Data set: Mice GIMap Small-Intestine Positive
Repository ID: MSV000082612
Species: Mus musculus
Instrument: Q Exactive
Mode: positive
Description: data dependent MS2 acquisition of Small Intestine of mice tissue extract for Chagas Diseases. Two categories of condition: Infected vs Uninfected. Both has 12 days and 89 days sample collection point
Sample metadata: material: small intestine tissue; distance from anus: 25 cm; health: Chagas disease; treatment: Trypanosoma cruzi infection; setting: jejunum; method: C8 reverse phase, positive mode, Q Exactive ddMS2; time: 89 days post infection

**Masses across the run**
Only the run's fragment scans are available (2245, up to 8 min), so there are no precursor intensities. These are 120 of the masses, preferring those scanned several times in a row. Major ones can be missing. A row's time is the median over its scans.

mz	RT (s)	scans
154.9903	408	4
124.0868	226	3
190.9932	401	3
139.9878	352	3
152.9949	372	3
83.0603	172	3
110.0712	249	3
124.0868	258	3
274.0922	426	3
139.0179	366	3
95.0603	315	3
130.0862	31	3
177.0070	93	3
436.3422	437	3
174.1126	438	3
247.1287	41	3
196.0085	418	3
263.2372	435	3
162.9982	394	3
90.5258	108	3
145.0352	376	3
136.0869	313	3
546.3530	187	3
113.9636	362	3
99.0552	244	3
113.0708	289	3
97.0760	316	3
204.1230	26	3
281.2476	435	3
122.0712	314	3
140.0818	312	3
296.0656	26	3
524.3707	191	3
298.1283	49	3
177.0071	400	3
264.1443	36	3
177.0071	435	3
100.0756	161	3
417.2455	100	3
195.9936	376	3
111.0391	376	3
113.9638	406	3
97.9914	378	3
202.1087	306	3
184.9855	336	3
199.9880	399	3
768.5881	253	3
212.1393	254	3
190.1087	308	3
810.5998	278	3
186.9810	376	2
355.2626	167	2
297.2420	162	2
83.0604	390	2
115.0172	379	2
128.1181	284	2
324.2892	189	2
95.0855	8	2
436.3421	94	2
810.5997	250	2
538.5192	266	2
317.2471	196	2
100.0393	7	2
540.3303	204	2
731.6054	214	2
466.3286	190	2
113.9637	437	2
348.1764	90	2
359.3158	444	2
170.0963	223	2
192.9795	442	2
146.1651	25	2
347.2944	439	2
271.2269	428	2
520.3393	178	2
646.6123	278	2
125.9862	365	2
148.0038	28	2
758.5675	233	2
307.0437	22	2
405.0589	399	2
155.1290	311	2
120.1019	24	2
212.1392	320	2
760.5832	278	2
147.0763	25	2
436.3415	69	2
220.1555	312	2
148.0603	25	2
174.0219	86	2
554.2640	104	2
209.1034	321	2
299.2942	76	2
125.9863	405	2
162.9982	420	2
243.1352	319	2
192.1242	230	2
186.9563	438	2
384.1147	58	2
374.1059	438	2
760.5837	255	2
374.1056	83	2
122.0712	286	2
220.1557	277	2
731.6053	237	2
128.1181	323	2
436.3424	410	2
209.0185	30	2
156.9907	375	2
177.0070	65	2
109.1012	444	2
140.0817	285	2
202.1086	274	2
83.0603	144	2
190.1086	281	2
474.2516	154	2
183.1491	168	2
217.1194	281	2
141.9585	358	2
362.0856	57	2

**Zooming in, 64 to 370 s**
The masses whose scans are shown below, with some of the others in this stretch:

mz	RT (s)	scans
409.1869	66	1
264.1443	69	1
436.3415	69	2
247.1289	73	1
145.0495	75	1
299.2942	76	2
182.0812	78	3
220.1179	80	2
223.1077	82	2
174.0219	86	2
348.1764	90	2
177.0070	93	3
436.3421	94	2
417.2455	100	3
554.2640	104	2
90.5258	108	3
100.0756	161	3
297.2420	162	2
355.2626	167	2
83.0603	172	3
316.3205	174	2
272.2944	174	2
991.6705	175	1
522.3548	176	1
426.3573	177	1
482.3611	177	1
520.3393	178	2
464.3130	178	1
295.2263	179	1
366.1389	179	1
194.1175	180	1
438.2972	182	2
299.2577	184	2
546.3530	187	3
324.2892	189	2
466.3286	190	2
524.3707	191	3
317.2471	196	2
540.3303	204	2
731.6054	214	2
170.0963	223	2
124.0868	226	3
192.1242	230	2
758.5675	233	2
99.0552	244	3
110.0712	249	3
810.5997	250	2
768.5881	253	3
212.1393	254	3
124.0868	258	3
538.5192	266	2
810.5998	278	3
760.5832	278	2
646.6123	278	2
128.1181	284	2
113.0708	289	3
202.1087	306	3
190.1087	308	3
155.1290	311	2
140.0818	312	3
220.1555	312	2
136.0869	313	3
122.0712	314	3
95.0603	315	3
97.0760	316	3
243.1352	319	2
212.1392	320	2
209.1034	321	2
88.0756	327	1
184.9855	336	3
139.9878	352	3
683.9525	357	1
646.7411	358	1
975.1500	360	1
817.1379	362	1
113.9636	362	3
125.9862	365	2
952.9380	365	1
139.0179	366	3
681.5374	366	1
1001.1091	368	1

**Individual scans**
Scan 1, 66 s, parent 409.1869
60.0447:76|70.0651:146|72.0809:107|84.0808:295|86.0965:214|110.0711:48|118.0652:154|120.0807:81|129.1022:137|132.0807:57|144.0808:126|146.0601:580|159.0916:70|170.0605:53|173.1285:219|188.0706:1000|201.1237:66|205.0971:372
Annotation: Ion formula C22H25N4O4+; adduct and structure open. Confidence 1.00.
Assigned peaks: 60.0447 C2H6NO+; 70.0651 C4H8N+; 72.0809 C4H10N+; 84.0808 C5H10N+; 86.0965 C5H12N+; 110.0711 C5H8N3+; 118.0652 C8H8N+; 120.0807 C8H10N+; 129.1022 C6H13N2O+; 132.0807 C9H10N+; 144.0808 C10H10N+; 146.0601 C9H8NO+; 159.0916 C10H11N2+; 170.0605 C11H8NO+; 173.1285 C8H17N2O2+; 188.0706 C11H10NO2+; 201.1237 C9H17N2O3+; 205.0971 C11H13N2O2+

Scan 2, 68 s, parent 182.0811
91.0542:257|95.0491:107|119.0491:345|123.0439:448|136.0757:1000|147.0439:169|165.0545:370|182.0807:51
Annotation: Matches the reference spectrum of Tyrosine. Formula C9H11NO3, ion [M+H]+, structure NC(Cc1ccc(O)cc1)C(=O)O. No standard was run, so an isomer is possible. (Carboxylic acids and derivatives).
Assigned peaks: 91.0542 C7H7+ (loss of C2H5NO3); 95.0491 C6H7O+ (loss of C3H5NO2); 119.0491 C8H7O+ (loss of CH5NO2); 123.0439 C7H7O2+ (loss of C2H5NO); 136.0757 C8H10NO+ (loss of CH2O2); 147.0439 C9H7O2+ (loss of H2O + NH3); 165.0545 C9H9O3+ (loss of NH3); 182.0807 precursor

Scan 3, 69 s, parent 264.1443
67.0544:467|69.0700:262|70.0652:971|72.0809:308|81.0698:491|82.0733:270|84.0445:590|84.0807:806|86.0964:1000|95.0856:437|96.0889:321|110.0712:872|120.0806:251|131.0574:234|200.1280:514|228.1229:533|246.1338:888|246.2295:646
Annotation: Formula only (level 4): C11H21NO6, [M+H]+.
Assigned peaks: 67.0544 C5H7+; 69.0700 C5H9+; 70.0652 C4H8N+; 72.0809 C4H10N+; 81.0698 C6H9+; 84.0445 C4H6NO+; 84.0807 C5H10N+; 86.0964 C5H12N+; 95.0856 C7H11+; 120.0806 C8H10N+; 200.1280 C10H18NO3+ (loss of CH2O2 + H2O); 228.1229 C11H18NO4+ (loss of 2 H2O); 246.1338 C11H20NO5+ (loss of H2O)

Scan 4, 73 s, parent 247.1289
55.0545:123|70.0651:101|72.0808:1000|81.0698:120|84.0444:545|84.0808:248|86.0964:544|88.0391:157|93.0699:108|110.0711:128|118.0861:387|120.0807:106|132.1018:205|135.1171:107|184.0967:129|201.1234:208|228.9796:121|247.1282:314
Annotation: Ion C10H19N2O5+, likely [M+H]+ of C10H18N2O5; structure open. Confidence 0.95.
Assigned peaks: 55.0545 C4H7+; 70.0651 C4H8N+; 72.0808 C4H10N+; 81.0698 C6H9+; 84.0444 C4H6NO+; 84.0808 C5H10N+; 86.0964 C5H12N+; 88.0391 C3H6NO2+; 93.0699 C7H9+; 118.0861 C5H12NO2+; 120.0807 C8H10N+; 132.1018 C6H14NO2+; 184.0967 C9H14NO3+ (loss of CH5NO2); 201.1234 C9H17N2O3+ (loss of CH2O2); 247.1282 precursor
Chance of each structure for C10H18N2O5 [M+H]+: gamma-glutamylvaline, CC(C)C(NC(=O)CCC(N)C(=O)O)C(=O)O 0.25; H-glu-val-oh, CC(C)C(NC(=O)C(N)CCC(=O)O)C(=O)O 0.07; Asp-Ile, CCC(C)C(NC(=O)C(N)CC(=O)O)C(=O)O 0.05; 2-amino-5-[[(1S)-1-carboxybutyl]amino]-5-oxopentanoic acid, CCCC(NC(=O)CCC(N)C(=O)O)C(=O)O 0.04; none of these 0.59

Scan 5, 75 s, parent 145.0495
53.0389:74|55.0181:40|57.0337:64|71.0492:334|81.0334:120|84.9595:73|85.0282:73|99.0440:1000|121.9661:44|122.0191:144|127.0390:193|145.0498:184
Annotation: Ion formula C6H9O4+; adduct and structure open. Confidence 1.00.
Assigned peaks: 53.0389 C4H5+ (loss of C2H4O4); 55.0181 C3H3O+ (loss of C3H6O3); 57.0337 C3H5O+ (loss of C3H4O3); 71.0492 C4H7O+ (loss of C2H2O3); 81.0334 C5H5O+ (loss of CH2O2 + H2O); 85.0282 C4H5O2+ (loss of C2H4O2); 99.0440 C5H7O2+ (loss of CH2O2); 127.0390 C6H7O3+ (loss of H2O); 145.0498 precursor

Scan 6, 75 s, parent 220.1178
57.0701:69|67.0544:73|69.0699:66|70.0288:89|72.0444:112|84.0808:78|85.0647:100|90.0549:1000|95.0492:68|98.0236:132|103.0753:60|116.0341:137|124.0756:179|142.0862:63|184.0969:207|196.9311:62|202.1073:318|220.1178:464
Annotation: Level 2: pantothenic acid | C9H17NO5 | [M+H]+ | CC(C)(CO)C(O)C(=O)NCCC(=O)O. Belongs to Organooxygen compounds.
Assigned peaks: 57.0701 C4H9+; 67.0544 C5H7+; 69.0699 C5H9+; 70.0288 C3H4NO+; 72.0444 C3H6NO+; 85.0647 C5H9O+; 90.0549 C3H8NO2+; 95.0492 C6H7O+; 98.0236 C4H4NO2+; 103.0753 C5H11O2+ from *C(O)C(C)(C)CO; 116.0341 C4H6NO3+ from *C(=O)NCCC(=O)O; 124.0756 C7H10NO+; 142.0862 C7H12NO2+ (loss of C2H6O3); 184.0969 C9H14NO3+ (loss of 2 H2O); 202.1073 C9H16NO4+ (loss of H2O); 220.1178 precursor

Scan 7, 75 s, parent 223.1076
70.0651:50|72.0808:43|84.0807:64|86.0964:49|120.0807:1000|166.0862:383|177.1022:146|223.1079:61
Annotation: C11H14N2O3, [M+H]+: Glycyl-L-phenylalanine or an isomer (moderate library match). NCC(=O)NC(Cc1ccccc1)C(=O)O.
Assigned peaks: 70.0651 C4H8N+; 72.0808 C4H10N+; 84.0807 C5H10N+; 86.0964 C5H12N+; 120.0807 C8H10N+; 166.0862 C9H12NO2+ (loss of C2H3NO); 177.1022 C10H13N2O+ (loss of CH2O2); 223.1079 precursor

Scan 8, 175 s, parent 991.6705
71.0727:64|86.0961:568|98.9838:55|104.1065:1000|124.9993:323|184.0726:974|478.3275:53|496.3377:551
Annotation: Ion formula C48H101N2O14P2+; adduct and structure open. Confidence 0.98. Class: Glycerophospholipids.
Assigned peaks: 86.0961 C5H12N+; 98.9838 H4O4P+; 104.1065 C5H14NO+; 124.9993 C2H6O4P+; 184.0726 C5H15NO4P+; 478.3275 C24H49NO6P+

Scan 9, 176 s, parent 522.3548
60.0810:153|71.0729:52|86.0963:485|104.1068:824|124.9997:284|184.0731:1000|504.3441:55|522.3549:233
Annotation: Fragments are those of a lysophosphatidylcholine. Mass fits LPC 18:1, C26H52NO7P, as [M+H]+.
Assigned peaks: 60.0810 C3H10N+; 86.0963 C5H12N+; 104.1068 C5H14NO+; 124.9997 C2H6O4P+; 184.0731 C5H15NO4P+; 504.3441 C26H51NO6P+ (loss of H2O); 522.3549 precursor

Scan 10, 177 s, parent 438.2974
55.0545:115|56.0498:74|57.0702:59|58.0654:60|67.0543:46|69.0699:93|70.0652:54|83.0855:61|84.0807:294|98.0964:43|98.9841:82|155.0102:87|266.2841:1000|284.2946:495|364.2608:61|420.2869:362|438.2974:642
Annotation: [M+H]+ of C21H44NO6P. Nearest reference: LPE O-16:1; the fit is partial. The chain is known only by its carbons and double bonds.
Assigned peaks: 83.0855 C6H11+; 84.0807 C5H10N+; 98.0964 C6H12N+; 98.9841 H4O4P+; 155.0102 C3H8O5P+; 266.2841 C18H36N+; 284.2946 C18H38NO+; 364.2608 C18H39NO4P+ (loss of C3H6O2); 420.2869 C21H43NO5P+ (loss of H2O); 438.2974 precursor

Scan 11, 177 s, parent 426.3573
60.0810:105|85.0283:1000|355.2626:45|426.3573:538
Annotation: Ion formula C25H48NO4+; adduct and structure open. Confidence 1.00. Class: Fatty Acyls.
Assigned peaks: 60.0810 C3H10N+; 85.0283 C4H5O2+; 426.3573 precursor

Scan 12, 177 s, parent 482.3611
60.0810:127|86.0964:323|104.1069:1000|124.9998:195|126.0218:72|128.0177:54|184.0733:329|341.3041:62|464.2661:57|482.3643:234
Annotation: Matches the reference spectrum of LPC O-16:0: C24H52NO6P, ion [M+H]+. The spectrum gives chain length, not branching or attachment site.
Assigned peaks: 60.0810 C3H10N+; 86.0964 C5H12N+; 104.1069 C5H14NO+; 124.9998 C2H6O4P+; 184.0733 C5H15NO4P+; 482.3643 precursor

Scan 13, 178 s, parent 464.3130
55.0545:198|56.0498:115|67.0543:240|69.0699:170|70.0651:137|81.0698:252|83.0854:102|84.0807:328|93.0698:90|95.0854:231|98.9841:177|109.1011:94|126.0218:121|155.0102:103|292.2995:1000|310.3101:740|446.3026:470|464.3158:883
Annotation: Ion C23H47NO6P+, likely [M+H]+ of C23H46NO6P; structure open. Confidence 0.96. Class: Glycerophospholipids.
Assigned peaks: 55.0545 C4H7+; 56.0498 C3H6N+; 67.0543 C5H7+; 69.0699 C5H9+; 70.0651 C4H8N+; 81.0698 C6H9+; 83.0854 C6H11+; 84.0807 C5H10N+; 93.0698 C7H9+; 95.0854 C7H11+; 98.9841 H4O4P+; 109.1011 C8H13+; 155.0102 C3H8O5P+; 292.2995 C20H38N+; 310.3101 C20H40NO+; 446.3026 C23H45NO5P+ (loss of H2O); 464.3158 precursor
Chance of each structure for C23H46NO6P [M+H]+: CCCCCC=CCC=CCCCCCCCCNCCOP(=O)(O)OCC(O)CO (in silico) 0.13; none of these 0.87

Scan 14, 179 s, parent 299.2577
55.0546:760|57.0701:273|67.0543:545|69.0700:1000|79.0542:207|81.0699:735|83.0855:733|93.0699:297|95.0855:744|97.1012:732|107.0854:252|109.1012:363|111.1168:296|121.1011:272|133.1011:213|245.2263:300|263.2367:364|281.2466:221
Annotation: Ion formula C18H35O3+; adduct and structure open. Confidence 1.00.
Assigned peaks: 55.0546 C4H7+; 57.0701 C4H9+; 67.0543 C5H7+; 69.0700 C5H9+; 79.0542 C6H7+; 81.0699 C6H9+; 83.0855 C6H11+; 93.0699 C7H9+; 95.0855 C7H11+; 97.1012 C7H13+; 107.0854 C8H11+; 109.1012 C8H13+; 111.1168 C8H15+; 121.1011 C9H13+; 133.1011 C10H13+; 245.2263 C18H29+ (loss of 3 H2O); 263.2367 C18H31O+ (loss of 2 H2O); 281.2466 C18H33O2+ (loss of H2O)

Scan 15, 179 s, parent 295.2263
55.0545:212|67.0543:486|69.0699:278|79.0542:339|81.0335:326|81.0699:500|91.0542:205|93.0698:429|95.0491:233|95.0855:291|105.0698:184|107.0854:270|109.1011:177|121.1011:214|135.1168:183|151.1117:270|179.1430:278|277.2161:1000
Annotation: Ion formula C18H31O3+; adduct and structure open. Confidence 1.00.
Assigned peaks: 55.0545 C4H7+; 67.0543 C5H7+; 69.0699 C5H9+; 79.0542 C6H7+; 81.0335 C5H5O+; 81.0699 C6H9+; 91.0542 C7H7+; 93.0698 C7H9+; 95.0491 C6H7O+; 95.0855 C7H11+; 105.0698 C8H9+; 107.0854 C8H11+; 109.1011 C8H13+; 121.1011 C9H13+; 135.1168 C10H15+; 151.1117 C10H15O+; 179.1430 C12H19O+; 277.2161 C18H29O2+ (loss of H2O)

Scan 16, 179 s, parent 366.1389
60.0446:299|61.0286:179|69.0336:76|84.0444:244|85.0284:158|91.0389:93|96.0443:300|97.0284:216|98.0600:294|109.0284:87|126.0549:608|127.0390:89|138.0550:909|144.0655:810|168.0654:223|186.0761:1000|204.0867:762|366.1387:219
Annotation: Ion formula C14H24NO10+; adduct and structure open. Confidence 1.00. Class: Organooxygen compounds.
Assigned peaks: 60.0446 C2H6NO+; 61.0286 C2H5O2+; 69.0336 C4H5O+; 84.0444 C4H6NO+; 85.0284 C4H5O2+; 91.0389 C3H7O3+; 96.0443 C5H6NO+; 97.0284 C5H5O2+; 98.0600 C5H8NO+; 109.0284 C6H5O2+; 126.0549 C6H8NO2+; 127.0390 C6H7O3+; 138.0550 C7H8NO2+; 144.0655 C6H10NO3+; 168.0654 C8H10NO3+; 186.0761 C8H12NO4+; 204.0867 C8H14NO5+; 366.1387 precursor

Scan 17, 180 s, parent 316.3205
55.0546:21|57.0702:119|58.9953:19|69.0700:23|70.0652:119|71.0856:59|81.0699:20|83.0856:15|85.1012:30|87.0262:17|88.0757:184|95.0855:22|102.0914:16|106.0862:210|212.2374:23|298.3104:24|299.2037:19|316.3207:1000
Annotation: Ion formula C19H42NO2+; adduct and structure open. Confidence 1.00.
Assigned peaks: 55.0546 C4H7+; 57.0702 C4H9+; 69.0700 C5H9+; 71.0856 C5H11+; 81.0699 C6H9+; 83.0856 C6H11+; 85.1012 C6H13+; 95.0855 C7H11+; 212.2374 C14H30N+; 298.3104 C19H40NO+ (loss of H2O); 316.3207 precursor

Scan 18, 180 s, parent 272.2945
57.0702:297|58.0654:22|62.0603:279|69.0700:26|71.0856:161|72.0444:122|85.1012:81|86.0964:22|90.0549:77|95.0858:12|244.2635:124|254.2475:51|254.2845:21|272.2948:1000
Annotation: Ion formula C17H38NO+; adduct and structure open. Confidence 0.98.
Assigned peaks: 57.0702 C4H9+; 58.0654 C3H8N+; 62.0603 C2H8NO+; 69.0700 C5H9+; 71.0856 C5H11+; 85.1012 C6H13+; 86.0964 C5H12N+; 95.0858 C7H11+; 244.2635 C15H34NO+ (loss of C2H4); 254.2845 C17H36N+ (loss of H2O); 272.2948 precursor

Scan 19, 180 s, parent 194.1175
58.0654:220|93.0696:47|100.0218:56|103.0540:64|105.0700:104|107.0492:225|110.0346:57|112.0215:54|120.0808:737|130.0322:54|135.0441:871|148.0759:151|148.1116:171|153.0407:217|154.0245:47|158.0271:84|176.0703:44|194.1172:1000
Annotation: Ion formula C11H16NO2+; adduct and structure open. Confidence 1.00.
Assigned peaks: 58.0654 C3H8N+; 93.0696 C7H9+; 103.0540 C8H7+ (loss of C3H9NO2); 105.0700 C8H9+ (loss of C3H7NO2); 107.0492 C7H7O+ (loss of C4H9NO); 120.0808 C8H10N+ (loss of C3H6O2); 135.0441 C8H7O2+ (loss of C3H9N); 148.0759 C9H10NO+ (loss of C2H6O); 148.1116 C10H14N+ (loss of CH2O2); 194.1172 precursor

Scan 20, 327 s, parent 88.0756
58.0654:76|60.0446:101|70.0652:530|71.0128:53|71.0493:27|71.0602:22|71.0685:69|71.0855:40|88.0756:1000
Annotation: Ion C4H10NO+, likely [M+H]+ of C4H9NO; structure open. This scan alone may not settle the call. Confidence 0.91.
Assigned peaks: 58.0654 C3H8N+ (loss of CH2O); 60.0446 C2H6NO+ (loss of C2H4); 70.0652 C4H8N+ (loss of H2O); 71.0493 C4H7O+ (loss of NH3); 88.0756 precursor
Chance of each structure for C4H9NO [M+H]+: 2-(1-Aziridinyl)ethanol, OCCN1CC1 0.08; pyrrolidin-3-ol, OC1CCNC1 0.04; none of these 0.88

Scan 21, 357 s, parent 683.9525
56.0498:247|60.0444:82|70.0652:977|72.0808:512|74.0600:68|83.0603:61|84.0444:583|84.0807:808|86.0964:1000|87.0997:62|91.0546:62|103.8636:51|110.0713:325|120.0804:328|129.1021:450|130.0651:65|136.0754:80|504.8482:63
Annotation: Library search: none. No formula scored well. By mass alone: 136.0754 C8H10NO+, 130.0651 C9H8N+, 129.1021 C6H13N2O+, 120.0804 C8H10N+, 110.0713 C5H8N3+, 91.0546 C7H7+, 86.0964 C5H12N+, 84.0807 C5H10N+, 84.0444 C4H6NO+, 83.0603 C4H7N2+, 74.0600 C3H8NO+, 72.0808 C4H10N+, 70.0652 C4H8N+, 60.0444 C2H6NO+, 56.0498 C3H6N+. Often a marker: 120.0804 (phenylalanine immonium), 110.0713 (histidine immonium), 86.0964 (leucine or isoleucine immonium); isomers are possible.

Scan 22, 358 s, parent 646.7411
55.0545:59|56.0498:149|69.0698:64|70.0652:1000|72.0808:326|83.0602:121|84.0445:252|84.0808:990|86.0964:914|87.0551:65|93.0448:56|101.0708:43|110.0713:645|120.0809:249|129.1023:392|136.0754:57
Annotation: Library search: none. No formula scored well. By mass alone: 136.0754 C8H10NO+, 129.1023 C6H13N2O+, 120.0809 C8H10N+, 110.0713 C5H8N3+, 93.0448 C5H5N2+, 87.0551 C3H7N2O+, 86.0964 C5H12N+, 84.0808 C5H10N+, 84.0445 C4H6NO+, 83.0602 C4H7N2+, 72.0808 C4H10N+, 70.0652 C4H8N+, 69.0698 C5H9+, 56.0498 C3H6N+, 55.0545 C4H7+. Often a marker: 120.0809 (phenylalanine immonium), 110.0713 (histidine immonium), 86.0964 (leucine or isoleucine immonium); isomers are possible.

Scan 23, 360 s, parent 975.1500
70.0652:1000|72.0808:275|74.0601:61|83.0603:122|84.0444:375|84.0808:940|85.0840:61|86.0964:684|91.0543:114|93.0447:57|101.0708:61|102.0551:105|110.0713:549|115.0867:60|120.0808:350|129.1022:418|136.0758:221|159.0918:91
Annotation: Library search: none. No formula scored well. By mass alone: 159.0918 C10H11N2+, 136.0758 C8H10NO+, 129.1022 C6H13N2O+, 120.0808 C8H10N+, 115.0867 C5H11N2O+, 110.0713 C5H8N3+, 102.0551 C4H8NO2+, 101.0708 C4H9N2O+, 93.0447 C5H5N2+, 91.0543 C7H7+, 86.0964 C5H12N+, 84.0808 C5H10N+, 84.0444 C4H6NO+, 83.0603 C4H7N2+, 74.0601 C3H8NO+, 72.0808 C4H10N+, 70.0652 C4H8N+. Often a marker: 136.0758 (tyrosine immonium), 120.0808 (phenylalanine immonium), 110.0713 (histidine immonium); isomers are possible.

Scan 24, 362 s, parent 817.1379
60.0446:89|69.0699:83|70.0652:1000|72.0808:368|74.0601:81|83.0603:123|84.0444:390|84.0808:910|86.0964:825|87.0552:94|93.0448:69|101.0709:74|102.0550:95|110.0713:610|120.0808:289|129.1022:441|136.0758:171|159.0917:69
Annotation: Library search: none. No formula scored well. By mass alone: 159.0917 C10H11N2+, 136.0758 C8H10NO+, 129.1022 C6H13N2O+, 120.0808 C8H10N+, 110.0713 C5H8N3+, 102.0550 C4H8NO2+, 101.0709 C4H9N2O+, 93.0448 C5H5N2+, 87.0552 C3H7N2O+, 86.0964 C5H12N+, 84.0808 C5H10N+, 84.0444 C4H6NO+, 83.0603 C4H7N2+, 74.0601 C3H8NO+, 72.0808 C4H10N+, 70.0652 C4H8N+, 69.0699 C5H9+, 60.0446 C2H6NO+. Often a marker: 136.0758 (tyrosine immonium), 120.0808 (phenylalanine immonium), 110.0713 (histidine immonium); isomers are possible.

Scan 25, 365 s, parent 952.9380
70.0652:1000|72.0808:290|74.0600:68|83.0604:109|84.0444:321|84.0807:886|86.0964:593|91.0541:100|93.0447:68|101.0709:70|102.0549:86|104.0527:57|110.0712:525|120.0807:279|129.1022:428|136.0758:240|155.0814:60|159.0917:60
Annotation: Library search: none. No formula scored well. By mass alone: 159.0917 C10H11N2+, 155.0814 C7H11N2O2+, 136.0758 C8H10NO+, 129.1022 C6H13N2O+, 120.0807 C8H10N+, 110.0712 C5H8N3+, 102.0549 C4H8NO2+, 101.0709 C4H9N2O+, 93.0447 C5H5N2+, 91.0541 C7H7+, 86.0964 C5H12N+, 84.0807 C5H10N+, 84.0444 C4H6NO+, 83.0604 C4H7N2+, 74.0600 C3H8NO+, 72.0808 C4H10N+, 70.0652 C4H8N+. Often a marker: 136.0758 (tyrosine immonium), 120.0807 (phenylalanine immonium), 110.0712 (histidine immonium); isomers are possible.

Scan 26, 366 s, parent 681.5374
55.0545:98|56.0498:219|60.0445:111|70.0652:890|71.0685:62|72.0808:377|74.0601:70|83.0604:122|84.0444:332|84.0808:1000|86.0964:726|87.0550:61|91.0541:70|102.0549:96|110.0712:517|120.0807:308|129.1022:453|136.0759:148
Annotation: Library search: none. No formula scored well. By mass alone: 136.0759 C8H10NO+, 129.1022 C6H13N2O+, 120.0807 C8H10N+, 110.0712 C5H8N3+, 102.0549 C4H8NO2+, 91.0541 C7H7+, 87.0550 C3H7N2O+, 86.0964 C5H12N+, 84.0808 C5H10N+, 84.0444 C4H6NO+, 83.0604 C4H7N2+, 74.0601 C3H8NO+, 72.0808 C4H10N+, 70.0652 C4H8N+, 60.0445 C2H6NO+, 56.0498 C3H6N+, 55.0545 C4H7+. Often a marker: 120.0807 (phenylalanine immonium), 110.0712 (histidine immonium), 86.0964 (leucine or isoleucine immonium); isomers are possible.

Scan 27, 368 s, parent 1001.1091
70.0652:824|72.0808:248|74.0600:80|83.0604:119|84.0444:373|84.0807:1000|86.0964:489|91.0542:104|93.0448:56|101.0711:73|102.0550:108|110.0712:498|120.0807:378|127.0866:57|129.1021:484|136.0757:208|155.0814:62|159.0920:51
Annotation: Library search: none. No formula scored well. By mass alone: 159.0920 C10H11N2+, 155.0814 C7H11N2O2+, 136.0757 C8H10NO+, 129.1021 C6H13N2O+, 127.0866 C6H11N2O+, 120.0807 C8H10N+, 110.0712 C5H8N3+, 102.0550 C4H8NO2+, 101.0711 C4H9N2O+, 93.0448 C5H5N2+, 91.0542 C7H7+, 86.0964 C5H12N+, 84.0807 C5H10N+, 84.0444 C4H6NO+, 83.0604 C4H7N2+, 74.0600 C3H8NO+, 72.0808 C4H10N+, 70.0652 C4H8N+. Often a marker: 136.0757 (tyrosine immonium), 120.0807 (phenylalanine immonium), 110.0712 (histidine immonium); isomers are possible.

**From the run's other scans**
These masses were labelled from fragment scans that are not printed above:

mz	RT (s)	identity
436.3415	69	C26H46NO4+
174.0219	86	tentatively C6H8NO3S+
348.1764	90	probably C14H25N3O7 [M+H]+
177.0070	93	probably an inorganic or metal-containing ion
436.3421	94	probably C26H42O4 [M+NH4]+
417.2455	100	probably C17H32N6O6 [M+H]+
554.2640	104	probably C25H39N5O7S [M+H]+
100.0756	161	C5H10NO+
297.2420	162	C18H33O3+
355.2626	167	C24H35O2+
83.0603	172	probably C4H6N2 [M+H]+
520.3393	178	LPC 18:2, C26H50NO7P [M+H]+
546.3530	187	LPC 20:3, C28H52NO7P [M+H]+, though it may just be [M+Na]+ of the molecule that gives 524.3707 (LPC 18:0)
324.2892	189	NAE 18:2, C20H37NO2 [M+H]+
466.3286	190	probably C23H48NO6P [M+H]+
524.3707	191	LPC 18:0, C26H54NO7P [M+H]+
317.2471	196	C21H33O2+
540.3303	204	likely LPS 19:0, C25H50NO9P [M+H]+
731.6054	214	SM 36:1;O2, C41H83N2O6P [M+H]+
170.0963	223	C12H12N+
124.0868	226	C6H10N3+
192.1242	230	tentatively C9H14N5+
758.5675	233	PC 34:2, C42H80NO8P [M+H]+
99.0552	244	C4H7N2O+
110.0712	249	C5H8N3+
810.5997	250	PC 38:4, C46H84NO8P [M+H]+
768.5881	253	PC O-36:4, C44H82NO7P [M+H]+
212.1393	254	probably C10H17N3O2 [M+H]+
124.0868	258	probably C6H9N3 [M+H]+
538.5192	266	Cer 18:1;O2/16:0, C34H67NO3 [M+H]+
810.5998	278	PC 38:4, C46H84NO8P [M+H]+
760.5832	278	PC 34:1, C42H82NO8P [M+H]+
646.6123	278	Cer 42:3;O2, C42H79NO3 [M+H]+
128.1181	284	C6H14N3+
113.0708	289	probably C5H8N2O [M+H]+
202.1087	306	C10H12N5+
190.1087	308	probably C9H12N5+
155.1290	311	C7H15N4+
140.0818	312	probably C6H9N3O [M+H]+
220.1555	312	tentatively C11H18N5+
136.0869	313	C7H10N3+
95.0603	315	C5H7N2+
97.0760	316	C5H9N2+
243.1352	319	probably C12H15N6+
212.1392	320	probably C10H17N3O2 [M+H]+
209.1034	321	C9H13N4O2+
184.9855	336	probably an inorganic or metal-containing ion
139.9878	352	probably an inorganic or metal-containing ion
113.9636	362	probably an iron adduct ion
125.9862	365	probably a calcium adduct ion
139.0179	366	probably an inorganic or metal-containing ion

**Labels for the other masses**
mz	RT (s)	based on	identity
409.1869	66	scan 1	C22H25N4O4+
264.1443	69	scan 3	probably C11H21NO6 [M+H]+
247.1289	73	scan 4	probably C10H18N2O5 [M+H]+
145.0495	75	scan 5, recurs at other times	C6H9O4+ (perhaps background, or a peak's tail)
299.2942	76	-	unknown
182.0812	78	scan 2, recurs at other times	putatively Tyrosine, C9H11NO3 [M+H]+ (perhaps background, or a peak's tail)
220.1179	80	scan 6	putatively pantothenic acid, C9H17NO5 [M+H]+
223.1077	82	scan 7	tentatively Glycyl-L-phenylalanine or an isomer, C11H14N2O3 [M+H]+
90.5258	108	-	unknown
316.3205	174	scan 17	C19H42NO2+
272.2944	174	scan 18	C17H38NO+
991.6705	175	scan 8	C48H101N2O14P2+
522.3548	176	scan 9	LPC 18:1, C26H52NO7P [M+H]+
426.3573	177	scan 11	C25H48NO4+
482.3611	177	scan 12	putatively LPC O-16:0, C24H52NO6P [M+H]+
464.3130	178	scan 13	probably C23H46NO6P [M+H]+
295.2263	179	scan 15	C18H31O3+
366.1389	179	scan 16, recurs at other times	C14H24NO10+ (perhaps background, or a peak's tail)
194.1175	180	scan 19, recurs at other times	C11H16NO2+ (perhaps background, or a peak's tail)
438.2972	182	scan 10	tentatively LPE O-16:1 or an isomer, C21H44NO6P [M+H]+
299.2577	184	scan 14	C18H35O3+
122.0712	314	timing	probably [M+H-H2O]+ of the molecule that gives 140.0818 (C6H9N3O)
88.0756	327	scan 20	probably C4H9NO [M+H]+
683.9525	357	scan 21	unknown
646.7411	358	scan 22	unknown
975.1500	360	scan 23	unknown
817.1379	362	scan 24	unknown
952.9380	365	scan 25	unknown
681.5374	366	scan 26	unknown
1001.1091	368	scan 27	unknown

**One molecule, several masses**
- At 312 s, 2 masses probably come from one molecule, C6H9N3O: 140.0818 [M+H]+ and 122.0712 [M+H-H2O]+.